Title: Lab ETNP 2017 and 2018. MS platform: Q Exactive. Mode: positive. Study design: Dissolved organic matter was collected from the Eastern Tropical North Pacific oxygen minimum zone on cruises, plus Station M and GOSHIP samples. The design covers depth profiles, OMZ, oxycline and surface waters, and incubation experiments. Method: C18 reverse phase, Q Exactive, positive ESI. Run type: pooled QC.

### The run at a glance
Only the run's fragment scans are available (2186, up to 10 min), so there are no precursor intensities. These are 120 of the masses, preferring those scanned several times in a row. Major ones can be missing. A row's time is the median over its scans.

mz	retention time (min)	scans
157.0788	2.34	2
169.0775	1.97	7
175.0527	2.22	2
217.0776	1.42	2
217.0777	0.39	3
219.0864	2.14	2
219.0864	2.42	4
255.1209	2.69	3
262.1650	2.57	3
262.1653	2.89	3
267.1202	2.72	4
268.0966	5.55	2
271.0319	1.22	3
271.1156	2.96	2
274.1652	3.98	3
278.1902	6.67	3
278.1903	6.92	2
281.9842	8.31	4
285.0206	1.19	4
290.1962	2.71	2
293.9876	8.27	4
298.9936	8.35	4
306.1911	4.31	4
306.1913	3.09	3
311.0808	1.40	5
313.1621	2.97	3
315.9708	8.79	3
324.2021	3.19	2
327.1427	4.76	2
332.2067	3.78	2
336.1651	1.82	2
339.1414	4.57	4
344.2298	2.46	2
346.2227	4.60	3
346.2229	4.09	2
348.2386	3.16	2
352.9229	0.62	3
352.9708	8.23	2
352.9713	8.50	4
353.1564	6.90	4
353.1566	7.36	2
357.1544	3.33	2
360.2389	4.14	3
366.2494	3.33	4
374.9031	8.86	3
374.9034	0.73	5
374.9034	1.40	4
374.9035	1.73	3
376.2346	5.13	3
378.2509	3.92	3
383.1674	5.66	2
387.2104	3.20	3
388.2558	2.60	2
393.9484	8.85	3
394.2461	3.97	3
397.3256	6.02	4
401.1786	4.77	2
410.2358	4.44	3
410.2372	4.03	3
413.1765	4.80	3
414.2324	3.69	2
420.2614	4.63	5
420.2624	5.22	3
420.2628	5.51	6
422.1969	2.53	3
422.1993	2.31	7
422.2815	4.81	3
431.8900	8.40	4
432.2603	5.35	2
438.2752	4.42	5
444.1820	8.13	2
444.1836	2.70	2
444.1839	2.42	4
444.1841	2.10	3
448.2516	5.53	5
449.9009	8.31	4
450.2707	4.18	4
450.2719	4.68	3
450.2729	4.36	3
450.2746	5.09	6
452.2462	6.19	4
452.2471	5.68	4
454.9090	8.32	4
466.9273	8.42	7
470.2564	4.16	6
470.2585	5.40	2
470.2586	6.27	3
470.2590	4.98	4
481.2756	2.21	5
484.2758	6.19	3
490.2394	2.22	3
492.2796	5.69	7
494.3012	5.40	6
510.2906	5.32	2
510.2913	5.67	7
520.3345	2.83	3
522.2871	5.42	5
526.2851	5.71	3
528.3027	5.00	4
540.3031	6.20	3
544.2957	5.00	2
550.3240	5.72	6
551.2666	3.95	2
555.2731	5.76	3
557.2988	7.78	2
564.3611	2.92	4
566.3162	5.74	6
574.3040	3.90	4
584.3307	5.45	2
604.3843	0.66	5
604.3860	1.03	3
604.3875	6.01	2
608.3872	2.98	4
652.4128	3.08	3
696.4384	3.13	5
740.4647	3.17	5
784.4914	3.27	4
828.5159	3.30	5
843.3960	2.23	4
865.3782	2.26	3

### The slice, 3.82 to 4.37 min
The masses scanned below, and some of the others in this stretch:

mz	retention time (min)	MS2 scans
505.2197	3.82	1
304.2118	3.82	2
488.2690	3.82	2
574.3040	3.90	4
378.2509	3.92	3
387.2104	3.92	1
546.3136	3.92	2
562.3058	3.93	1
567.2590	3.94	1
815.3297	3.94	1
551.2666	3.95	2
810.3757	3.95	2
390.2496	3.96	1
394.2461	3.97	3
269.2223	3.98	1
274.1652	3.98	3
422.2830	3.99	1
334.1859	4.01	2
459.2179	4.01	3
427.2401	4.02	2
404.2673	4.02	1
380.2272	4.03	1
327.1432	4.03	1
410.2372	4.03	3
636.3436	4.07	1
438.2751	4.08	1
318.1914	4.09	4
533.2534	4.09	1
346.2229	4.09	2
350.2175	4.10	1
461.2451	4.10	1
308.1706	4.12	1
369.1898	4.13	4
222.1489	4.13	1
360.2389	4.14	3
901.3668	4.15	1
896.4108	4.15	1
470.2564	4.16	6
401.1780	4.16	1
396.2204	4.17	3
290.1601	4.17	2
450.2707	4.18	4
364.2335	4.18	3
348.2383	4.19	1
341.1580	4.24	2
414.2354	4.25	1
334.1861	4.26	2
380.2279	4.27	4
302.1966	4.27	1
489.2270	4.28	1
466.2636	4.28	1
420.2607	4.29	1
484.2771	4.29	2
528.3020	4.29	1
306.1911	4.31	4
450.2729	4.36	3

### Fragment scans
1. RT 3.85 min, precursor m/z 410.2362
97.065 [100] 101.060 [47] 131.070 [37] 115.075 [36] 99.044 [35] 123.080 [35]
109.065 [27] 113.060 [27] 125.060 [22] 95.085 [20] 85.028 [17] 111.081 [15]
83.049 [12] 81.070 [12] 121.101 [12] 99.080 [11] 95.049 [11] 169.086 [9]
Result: Level 4: C22H35NO4S | [M+H]+.

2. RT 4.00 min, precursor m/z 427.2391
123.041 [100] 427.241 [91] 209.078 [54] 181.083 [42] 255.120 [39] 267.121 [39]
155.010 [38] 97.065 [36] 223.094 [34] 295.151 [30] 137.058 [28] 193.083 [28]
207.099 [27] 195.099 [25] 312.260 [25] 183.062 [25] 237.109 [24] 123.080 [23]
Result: Low-mass fragments fit 97.065 C6H9O+.

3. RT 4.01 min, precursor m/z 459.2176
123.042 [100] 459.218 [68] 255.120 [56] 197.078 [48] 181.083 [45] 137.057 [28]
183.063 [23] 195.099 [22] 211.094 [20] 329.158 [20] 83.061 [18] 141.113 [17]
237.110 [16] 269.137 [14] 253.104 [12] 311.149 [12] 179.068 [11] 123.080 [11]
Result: Reads as magnesium adduct ion (MgC16H38N3O8Cl+). (p = 0.57)

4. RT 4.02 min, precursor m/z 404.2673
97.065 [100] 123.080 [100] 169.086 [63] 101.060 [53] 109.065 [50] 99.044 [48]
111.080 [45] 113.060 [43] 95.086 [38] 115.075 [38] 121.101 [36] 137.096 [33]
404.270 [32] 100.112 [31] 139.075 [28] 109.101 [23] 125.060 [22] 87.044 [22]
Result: Low-mass fragments fit 169.086 C9H13O3+, 109.065 C7H9O+, 101.060 C5H9O2+, 99.044 C5H7O2+, 97.065 C6H9O+.

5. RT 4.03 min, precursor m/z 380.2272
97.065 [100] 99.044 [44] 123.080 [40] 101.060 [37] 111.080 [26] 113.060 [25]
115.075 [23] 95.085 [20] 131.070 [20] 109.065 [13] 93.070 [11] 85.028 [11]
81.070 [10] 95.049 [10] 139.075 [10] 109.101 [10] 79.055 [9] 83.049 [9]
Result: Peaks explained: 101.060 C5H9O2+, 99.044 C5H7O2+, 97.065 C6H9O+. Likely formula C17H30O8 ([M+NH4]+, ion C17H34NO8+). (p = 0.92)

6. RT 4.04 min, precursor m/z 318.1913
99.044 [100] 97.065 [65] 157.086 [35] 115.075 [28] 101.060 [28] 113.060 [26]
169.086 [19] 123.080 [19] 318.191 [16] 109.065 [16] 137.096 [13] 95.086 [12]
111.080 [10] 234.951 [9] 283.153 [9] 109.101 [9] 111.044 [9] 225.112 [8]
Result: Ion formula C15H28NO6+; adduct and structure open. (p = 0.99)

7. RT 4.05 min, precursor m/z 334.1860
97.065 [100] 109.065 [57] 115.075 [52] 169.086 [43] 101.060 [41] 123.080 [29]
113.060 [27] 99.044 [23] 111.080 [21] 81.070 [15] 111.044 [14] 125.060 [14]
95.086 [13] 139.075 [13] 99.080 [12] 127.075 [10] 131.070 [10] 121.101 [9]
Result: Likely formula C15H24O7 ([M+NH4]+, ion C15H28NO7+). (p = 0.93)

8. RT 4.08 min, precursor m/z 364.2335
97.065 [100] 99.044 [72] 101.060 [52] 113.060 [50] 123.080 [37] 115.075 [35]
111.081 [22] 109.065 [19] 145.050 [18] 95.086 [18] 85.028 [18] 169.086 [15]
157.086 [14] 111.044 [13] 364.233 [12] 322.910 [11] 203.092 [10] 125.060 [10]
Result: Assigned product ions: 101.060 C5H9O2+, 99.044 C5H7O2+, 97.065 C6H9O+. Likely formula C17H30O7 ([M+NH4]+, ion C17H34NO7+). (p = 0.90)

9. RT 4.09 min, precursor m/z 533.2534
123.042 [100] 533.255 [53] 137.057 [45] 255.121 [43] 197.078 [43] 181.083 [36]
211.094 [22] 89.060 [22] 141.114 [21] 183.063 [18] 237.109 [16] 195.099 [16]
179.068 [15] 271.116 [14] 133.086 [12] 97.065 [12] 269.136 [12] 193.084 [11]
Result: Low-mass fragments fit 141.114 C6H13N4+, 133.086 C6H13O3+, 97.065 C6H9O+, 89.060 C4H9O2+. Often a marker: 89.060 (polyethylene glycol unit); isomers are possible.

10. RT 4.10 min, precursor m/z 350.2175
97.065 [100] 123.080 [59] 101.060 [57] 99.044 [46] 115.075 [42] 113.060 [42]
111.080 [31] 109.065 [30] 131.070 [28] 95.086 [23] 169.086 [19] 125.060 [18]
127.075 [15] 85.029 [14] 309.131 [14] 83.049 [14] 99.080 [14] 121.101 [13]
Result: Assigned ions: 115.075 C6H11O2+, 101.060 C5H9O2+, 99.044 C5H7O2+, 97.065 C6H9O+. Likely formula C16H28O7 ([M+NH4]+, ion C16H32NO7+). (p = 0.95)

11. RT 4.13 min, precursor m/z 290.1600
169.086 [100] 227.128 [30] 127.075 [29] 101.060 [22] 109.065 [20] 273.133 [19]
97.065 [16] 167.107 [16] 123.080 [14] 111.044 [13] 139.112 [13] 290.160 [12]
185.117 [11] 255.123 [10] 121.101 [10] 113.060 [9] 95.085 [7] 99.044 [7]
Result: Likely formula C13H20O6 ([M+NH4]+, ion C13H24NO6+). (p = 0.90).
Structure candidates for C13H20O6 [M+NH4]+, most likely first: 6,8-dioxotridecanedioic acid, O=C(O)CCCCC(=O)CC(=O)CCCCC(=O)O: 0.05; CCC1CC(=O)OC(C)CC(=O)OC(C)CC(=O)O1: 0.03; CC(C)(CC(=O)CC(=O)CC(C)(C)C(=O)O)C(=O)O (in silico): 0.03; other: 0.89

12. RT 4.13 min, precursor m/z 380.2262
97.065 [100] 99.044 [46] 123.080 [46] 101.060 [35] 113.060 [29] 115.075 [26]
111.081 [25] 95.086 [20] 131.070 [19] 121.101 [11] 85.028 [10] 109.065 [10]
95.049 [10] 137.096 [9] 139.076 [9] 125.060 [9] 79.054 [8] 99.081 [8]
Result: Fragment formulas: 101.060 C5H9O2+, 99.044 C5H7O2+, 97.065 C6H9O+. Likely formula C17H30O8 ([M+NH4]+, ion C17H34NO8+). (p = 0.92)

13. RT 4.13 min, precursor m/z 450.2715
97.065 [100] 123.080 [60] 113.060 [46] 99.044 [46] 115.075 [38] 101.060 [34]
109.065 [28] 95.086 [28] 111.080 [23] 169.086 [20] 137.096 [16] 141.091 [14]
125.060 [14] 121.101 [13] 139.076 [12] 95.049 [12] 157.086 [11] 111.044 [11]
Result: Fragments: 115.075 C6H11O2+, 113.060 C6H9O2+, 99.044 C5H7O2+, 97.065 C6H9O+. Likely formula C21H36O9 ([M+NH4]+, ion C21H40NO9+). (p = 0.95)

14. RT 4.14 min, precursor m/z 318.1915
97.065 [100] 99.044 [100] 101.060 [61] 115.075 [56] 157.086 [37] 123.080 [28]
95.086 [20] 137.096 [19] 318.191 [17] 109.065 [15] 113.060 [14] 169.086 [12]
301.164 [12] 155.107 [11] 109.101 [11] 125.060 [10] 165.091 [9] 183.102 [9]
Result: Ion formula C15H28NO6+; adduct and structure open. (p = 0.98)

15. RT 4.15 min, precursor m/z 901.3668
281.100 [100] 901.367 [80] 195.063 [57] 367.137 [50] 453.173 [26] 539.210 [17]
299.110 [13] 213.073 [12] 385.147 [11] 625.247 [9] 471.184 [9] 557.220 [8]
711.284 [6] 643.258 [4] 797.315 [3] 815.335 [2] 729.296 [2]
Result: Tentatively CC(O)CC(=O)OC(C)CC(=O)OC(C)CC(=O)OC(C)CC(=O)OC(C)CC(=O)OC(C)CC(=O)OC(C)CC(=O)OC(C)CC(=O)OC(C)CC(=O)OC(C)CC(=O)O or a related isomer (C40H62O21, [M+Na]+). (p = 0.53).
Structure candidates for C40H62O21 [M+Na]+, most likely first: CC(O)CC(=O)OC(C)CC(=O)OC(C)CC(=O)OC(C)CC(=O)OC(C)CC(=O)OC(C)CC(=O)OC(C)CC(=O)OC(C)CC(=O)OC(C)CC(=O)OC(C)CC(=O)O: 0.45; other: 0.55

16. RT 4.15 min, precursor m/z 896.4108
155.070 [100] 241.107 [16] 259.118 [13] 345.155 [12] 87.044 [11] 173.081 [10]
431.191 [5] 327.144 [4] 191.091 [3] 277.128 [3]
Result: Appears at about the same time as scan 15, and together they fit one molecule, C40H62O21, as [M+Na]+ there and [M+NH4]+ here. That would make the ion C40H66NO21+.
Structure candidates for C40H62O21 [M+NH4]+, most likely first: CC(O)CC(=O)OC(C)CC(=O)OC(C)CC(=O)OC(C)CC(=O)OC(C)CC(=O)OC(C)CC(=O)OC(C)CC(=O)OC(C)CC(=O)OC(C)CC(=O)OC(C)CC(=O)O: 0.55; other: 0.45

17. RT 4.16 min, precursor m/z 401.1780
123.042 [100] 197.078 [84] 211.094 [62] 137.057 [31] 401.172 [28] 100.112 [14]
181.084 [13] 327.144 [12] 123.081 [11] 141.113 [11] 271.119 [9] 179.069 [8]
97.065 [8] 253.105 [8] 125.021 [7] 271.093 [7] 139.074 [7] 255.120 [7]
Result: Likely formula C17H30O9 ([M+Na]+, ion C17H30NaO9+). (p = 0.84)

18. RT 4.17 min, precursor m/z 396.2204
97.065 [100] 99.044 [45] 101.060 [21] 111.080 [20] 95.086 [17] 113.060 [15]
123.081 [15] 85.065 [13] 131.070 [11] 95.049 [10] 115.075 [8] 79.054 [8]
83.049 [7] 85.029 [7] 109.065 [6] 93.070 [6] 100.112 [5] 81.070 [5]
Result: Formula only (level 4): C21H33NO4S, [M+H]+.

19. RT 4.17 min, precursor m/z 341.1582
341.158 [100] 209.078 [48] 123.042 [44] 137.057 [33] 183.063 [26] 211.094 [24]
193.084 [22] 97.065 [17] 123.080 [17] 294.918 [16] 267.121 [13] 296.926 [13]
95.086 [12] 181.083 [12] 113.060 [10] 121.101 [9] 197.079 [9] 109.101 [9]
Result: Peaks explained: 209.078 C9H14NaO4+, 183.063 C7H12NaO4+, 137.057 C6H10NaO2+. Likely formula C15H26O7 ([M+Na]+, ion C15H26NaO7+). (p = 0.90)

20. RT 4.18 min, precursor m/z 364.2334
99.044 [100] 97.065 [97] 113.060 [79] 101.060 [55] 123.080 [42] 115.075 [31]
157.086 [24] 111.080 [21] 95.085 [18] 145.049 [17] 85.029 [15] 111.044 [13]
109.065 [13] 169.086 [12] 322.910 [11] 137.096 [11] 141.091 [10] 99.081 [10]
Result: Likely formula C17H30O7 ([M+NH4]+, ion C17H34NO7+). (p = 0.90)

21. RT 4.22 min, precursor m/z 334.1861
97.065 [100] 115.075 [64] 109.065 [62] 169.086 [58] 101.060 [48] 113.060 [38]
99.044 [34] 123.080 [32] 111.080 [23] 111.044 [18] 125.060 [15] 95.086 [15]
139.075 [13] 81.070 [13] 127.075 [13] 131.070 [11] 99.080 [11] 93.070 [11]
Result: Likely formula C15H24O7 ([M+NH4]+, ion C15H28NO7+). (p = 0.93)

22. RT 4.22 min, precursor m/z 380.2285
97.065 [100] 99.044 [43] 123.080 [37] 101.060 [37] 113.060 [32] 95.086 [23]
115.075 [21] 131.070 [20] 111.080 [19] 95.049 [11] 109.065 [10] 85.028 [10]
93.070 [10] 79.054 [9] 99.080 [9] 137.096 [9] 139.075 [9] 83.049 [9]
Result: Assigned product ions: 101.060 C5H9O2+, 99.044 C5H7O2+, 97.065 C6H9O+. Likely formula C17H30O8 ([M+NH4]+, ion C17H34NO8+). (p = 0.93)

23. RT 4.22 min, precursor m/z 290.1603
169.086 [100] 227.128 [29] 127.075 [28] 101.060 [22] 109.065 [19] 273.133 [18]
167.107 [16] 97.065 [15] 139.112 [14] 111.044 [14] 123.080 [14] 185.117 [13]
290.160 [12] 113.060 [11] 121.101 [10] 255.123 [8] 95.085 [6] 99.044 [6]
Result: Ion formula C13H24NO6+; adduct and structure open. (p = 0.99)

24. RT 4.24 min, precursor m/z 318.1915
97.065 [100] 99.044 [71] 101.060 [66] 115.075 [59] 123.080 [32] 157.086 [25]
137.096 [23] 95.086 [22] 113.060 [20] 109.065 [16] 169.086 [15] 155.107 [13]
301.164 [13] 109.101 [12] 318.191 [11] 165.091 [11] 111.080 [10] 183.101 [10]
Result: Fragments: 157.086 C8H13O3+, 115.075 C6H11O2+, 101.060 C5H9O2+, 99.044 C5H7O2+, 97.065 C6H9O+, 95.086 C7H11+. Ion formula C15H28NO6+; adduct and structure open. (p = 0.98)

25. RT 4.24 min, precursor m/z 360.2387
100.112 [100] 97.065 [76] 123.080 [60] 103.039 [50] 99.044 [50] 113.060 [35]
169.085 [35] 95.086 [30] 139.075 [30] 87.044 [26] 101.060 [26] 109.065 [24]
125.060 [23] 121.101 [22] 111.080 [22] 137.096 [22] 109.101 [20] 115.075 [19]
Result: Low-mass fragments fit 113.060 C6H9O2+, 103.039 C4H7O3+, 100.112 C6H14N+, 99.044 C5H7O2+, 97.065 C6H9O+. Ranked ion formulas (unconfirmed): C18H34NO6+, score 0.85.

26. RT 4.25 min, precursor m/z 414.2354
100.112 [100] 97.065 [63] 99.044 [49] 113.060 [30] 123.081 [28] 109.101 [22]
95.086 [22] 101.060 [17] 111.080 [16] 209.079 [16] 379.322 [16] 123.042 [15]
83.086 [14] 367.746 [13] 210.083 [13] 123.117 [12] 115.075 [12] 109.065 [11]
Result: Ion formula probably C17H36NO10+. (p = 0.59)

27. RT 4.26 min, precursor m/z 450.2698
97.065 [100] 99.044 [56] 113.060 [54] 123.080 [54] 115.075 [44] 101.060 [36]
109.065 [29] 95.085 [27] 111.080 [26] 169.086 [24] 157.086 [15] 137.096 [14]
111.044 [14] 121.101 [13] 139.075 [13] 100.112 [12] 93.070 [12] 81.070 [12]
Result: Likely formula C21H36O9 ([M+NH4]+, ion C21H40NO9+). (p = 0.95)

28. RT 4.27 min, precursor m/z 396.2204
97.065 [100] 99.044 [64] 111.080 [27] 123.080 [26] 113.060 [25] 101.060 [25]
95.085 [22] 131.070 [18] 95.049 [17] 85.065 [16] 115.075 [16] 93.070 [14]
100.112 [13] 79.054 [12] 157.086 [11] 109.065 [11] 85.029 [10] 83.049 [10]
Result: Peaks explained: 113.060 C6H9O2+, 111.080 C7H11O+, 101.060 C5H9O2+, 99.044 C5H7O2+, 97.065 C6H9O+, 95.085 C7H11+. Best formula C21H33NO4S as [M+H]+; not identified further.

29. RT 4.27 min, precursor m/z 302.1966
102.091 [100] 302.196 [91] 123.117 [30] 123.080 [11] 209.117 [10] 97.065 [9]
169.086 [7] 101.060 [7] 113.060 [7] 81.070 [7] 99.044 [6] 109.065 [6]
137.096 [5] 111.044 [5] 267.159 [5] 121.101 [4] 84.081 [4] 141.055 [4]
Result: Level 4: C15H28NO5+.

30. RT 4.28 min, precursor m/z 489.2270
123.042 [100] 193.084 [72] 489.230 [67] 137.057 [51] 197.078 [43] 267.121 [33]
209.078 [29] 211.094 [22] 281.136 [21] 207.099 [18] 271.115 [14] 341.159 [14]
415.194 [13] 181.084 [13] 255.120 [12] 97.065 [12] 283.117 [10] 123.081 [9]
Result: Low-mass fragments fit 97.065 C6H9O+.

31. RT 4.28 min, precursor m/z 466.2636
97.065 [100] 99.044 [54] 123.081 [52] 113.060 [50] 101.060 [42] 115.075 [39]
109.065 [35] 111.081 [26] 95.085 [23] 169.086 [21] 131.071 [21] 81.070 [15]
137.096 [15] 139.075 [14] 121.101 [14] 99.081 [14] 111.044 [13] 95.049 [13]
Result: Fragments: 115.075 C6H11O2+, 113.060 C6H9O2+, 109.065 C7H9O+, 101.060 C5H9O2+, 99.044 C5H7O2+, 97.065 C6H9O+. Likely formula C21H36O10 ([M+NH4]+, ion C21H40NO10+). (p = 0.91)

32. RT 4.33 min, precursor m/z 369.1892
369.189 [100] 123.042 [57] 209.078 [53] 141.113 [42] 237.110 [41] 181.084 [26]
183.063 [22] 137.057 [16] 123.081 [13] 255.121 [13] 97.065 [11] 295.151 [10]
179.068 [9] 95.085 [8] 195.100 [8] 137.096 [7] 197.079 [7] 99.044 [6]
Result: Fragment formulas: 237.110 C11H18NaO4+, 209.078 C9H14NaO4+, 183.063 C7H12NaO4+, 181.084 C8H14NaO3+. Likely formula C17H30O7 ([M+Na]+, ion C17H30NaO7+). (p = 0.82)

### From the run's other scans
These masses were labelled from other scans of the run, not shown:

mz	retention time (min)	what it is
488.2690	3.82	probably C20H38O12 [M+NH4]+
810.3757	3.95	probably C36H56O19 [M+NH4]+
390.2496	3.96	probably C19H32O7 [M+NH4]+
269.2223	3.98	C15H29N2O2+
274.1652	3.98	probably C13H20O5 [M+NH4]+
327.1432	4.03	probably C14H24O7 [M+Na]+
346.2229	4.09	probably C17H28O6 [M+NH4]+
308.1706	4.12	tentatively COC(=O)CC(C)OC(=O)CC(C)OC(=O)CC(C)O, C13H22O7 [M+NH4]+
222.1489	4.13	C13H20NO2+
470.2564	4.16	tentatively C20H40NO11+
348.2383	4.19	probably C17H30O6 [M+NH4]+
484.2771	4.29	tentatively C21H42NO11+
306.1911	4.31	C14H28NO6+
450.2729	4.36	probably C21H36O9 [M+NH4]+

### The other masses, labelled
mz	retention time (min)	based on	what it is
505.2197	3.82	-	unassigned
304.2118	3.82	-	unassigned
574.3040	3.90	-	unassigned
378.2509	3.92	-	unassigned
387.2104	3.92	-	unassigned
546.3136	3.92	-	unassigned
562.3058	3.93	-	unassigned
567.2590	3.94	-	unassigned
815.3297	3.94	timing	probably [M+Na]+ of the molecule that gives 810.3757 (C36H56O19)
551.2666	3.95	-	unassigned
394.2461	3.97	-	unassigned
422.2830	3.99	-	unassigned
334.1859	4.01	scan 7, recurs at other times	probably C15H24O7 [M+NH4]+ (perhaps background, or a peak's tail)
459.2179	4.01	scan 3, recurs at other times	probably a magnesium adduct ion (perhaps background, or a peak's tail)
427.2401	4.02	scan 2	unassigned
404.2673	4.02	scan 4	unassigned
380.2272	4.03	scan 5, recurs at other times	probably C17H30O8 [M+NH4]+ (perhaps background, or a peak's tail)
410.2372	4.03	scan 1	probably C22H35NO4S [M+H]+
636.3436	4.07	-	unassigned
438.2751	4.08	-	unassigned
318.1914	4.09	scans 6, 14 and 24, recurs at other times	C15H28NO6+ (perhaps background, or a peak's tail)
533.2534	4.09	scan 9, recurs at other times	unassigned (perhaps background, or a peak's tail)
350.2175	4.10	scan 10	probably C16H28O7 [M+NH4]+
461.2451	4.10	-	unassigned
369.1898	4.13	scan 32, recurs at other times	probably C17H30O7 [M+Na]+ (perhaps background, or a peak's tail)
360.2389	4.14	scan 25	unassigned
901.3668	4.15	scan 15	tentatively CC(O)CC(=O)OC(C)CC(=O)OC(C)CC(=O)OC(C)CC(=O)OC(C)CC(=O)OC(C)CC(=O)OC(C)CC(=O)OC(C)CC(=O)OC(C)CC(=O)OC(C)CC(=O)O or an isomer, C40H62O21 [M+Na]+
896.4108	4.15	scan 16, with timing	probably [M+NH4]+ of the molecule that gives 901.3668 (C40H62O21)
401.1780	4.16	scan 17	probably C17H30O9 [M+Na]+
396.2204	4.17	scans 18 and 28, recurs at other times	probably C21H33NO4S [M+H]+ (perhaps background, or a peak's tail)
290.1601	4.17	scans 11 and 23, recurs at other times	probably C13H20O6 [M+NH4]+ (perhaps background, or a peak's tail)
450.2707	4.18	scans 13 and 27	probably C21H36O9 [M+NH4]+
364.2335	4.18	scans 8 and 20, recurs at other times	probably C17H30O7 [M+NH4]+ (perhaps background, or a peak's tail)
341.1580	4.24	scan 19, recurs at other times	probably C15H26O7 [M+Na]+ (perhaps background, or a peak's tail)
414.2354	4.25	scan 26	tentatively C17H36NO10+
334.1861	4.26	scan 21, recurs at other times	probably C15H24O7 [M+NH4]+ (perhaps background, or a peak's tail)
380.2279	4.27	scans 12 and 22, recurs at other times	probably C17H30O8 [M+NH4]+ (perhaps background, or a peak's tail)
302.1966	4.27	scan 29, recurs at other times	C15H28NO5+ (perhaps background, or a peak's tail)
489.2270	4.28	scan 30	unassigned
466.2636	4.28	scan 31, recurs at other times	probably C21H36O10 [M+NH4]+ (perhaps background, or a peak's tail)
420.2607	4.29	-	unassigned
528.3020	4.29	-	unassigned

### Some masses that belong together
- At 3.95 min, 2 masses probably come from one molecule, C36H56O19: 810.3757 [M+NH4]+ and 815.3297 [M+Na]+.
- At 4.15 min, 2 masses probably come from one molecule, tentatively CC(O)CC(=O)OC(C)CC(=O)OC(C)CC(=O)OC(C)CC(=O)OC(C)CC(=O)OC(C)CC(=O)OC(C)CC(=O)OC(C)CC(=O)OC(C)CC(=O)OC(C)CC(=O)O or an isomer (C40H62O21): 901.3668 [M+Na]+ and 896.4108 [M+NH4]+.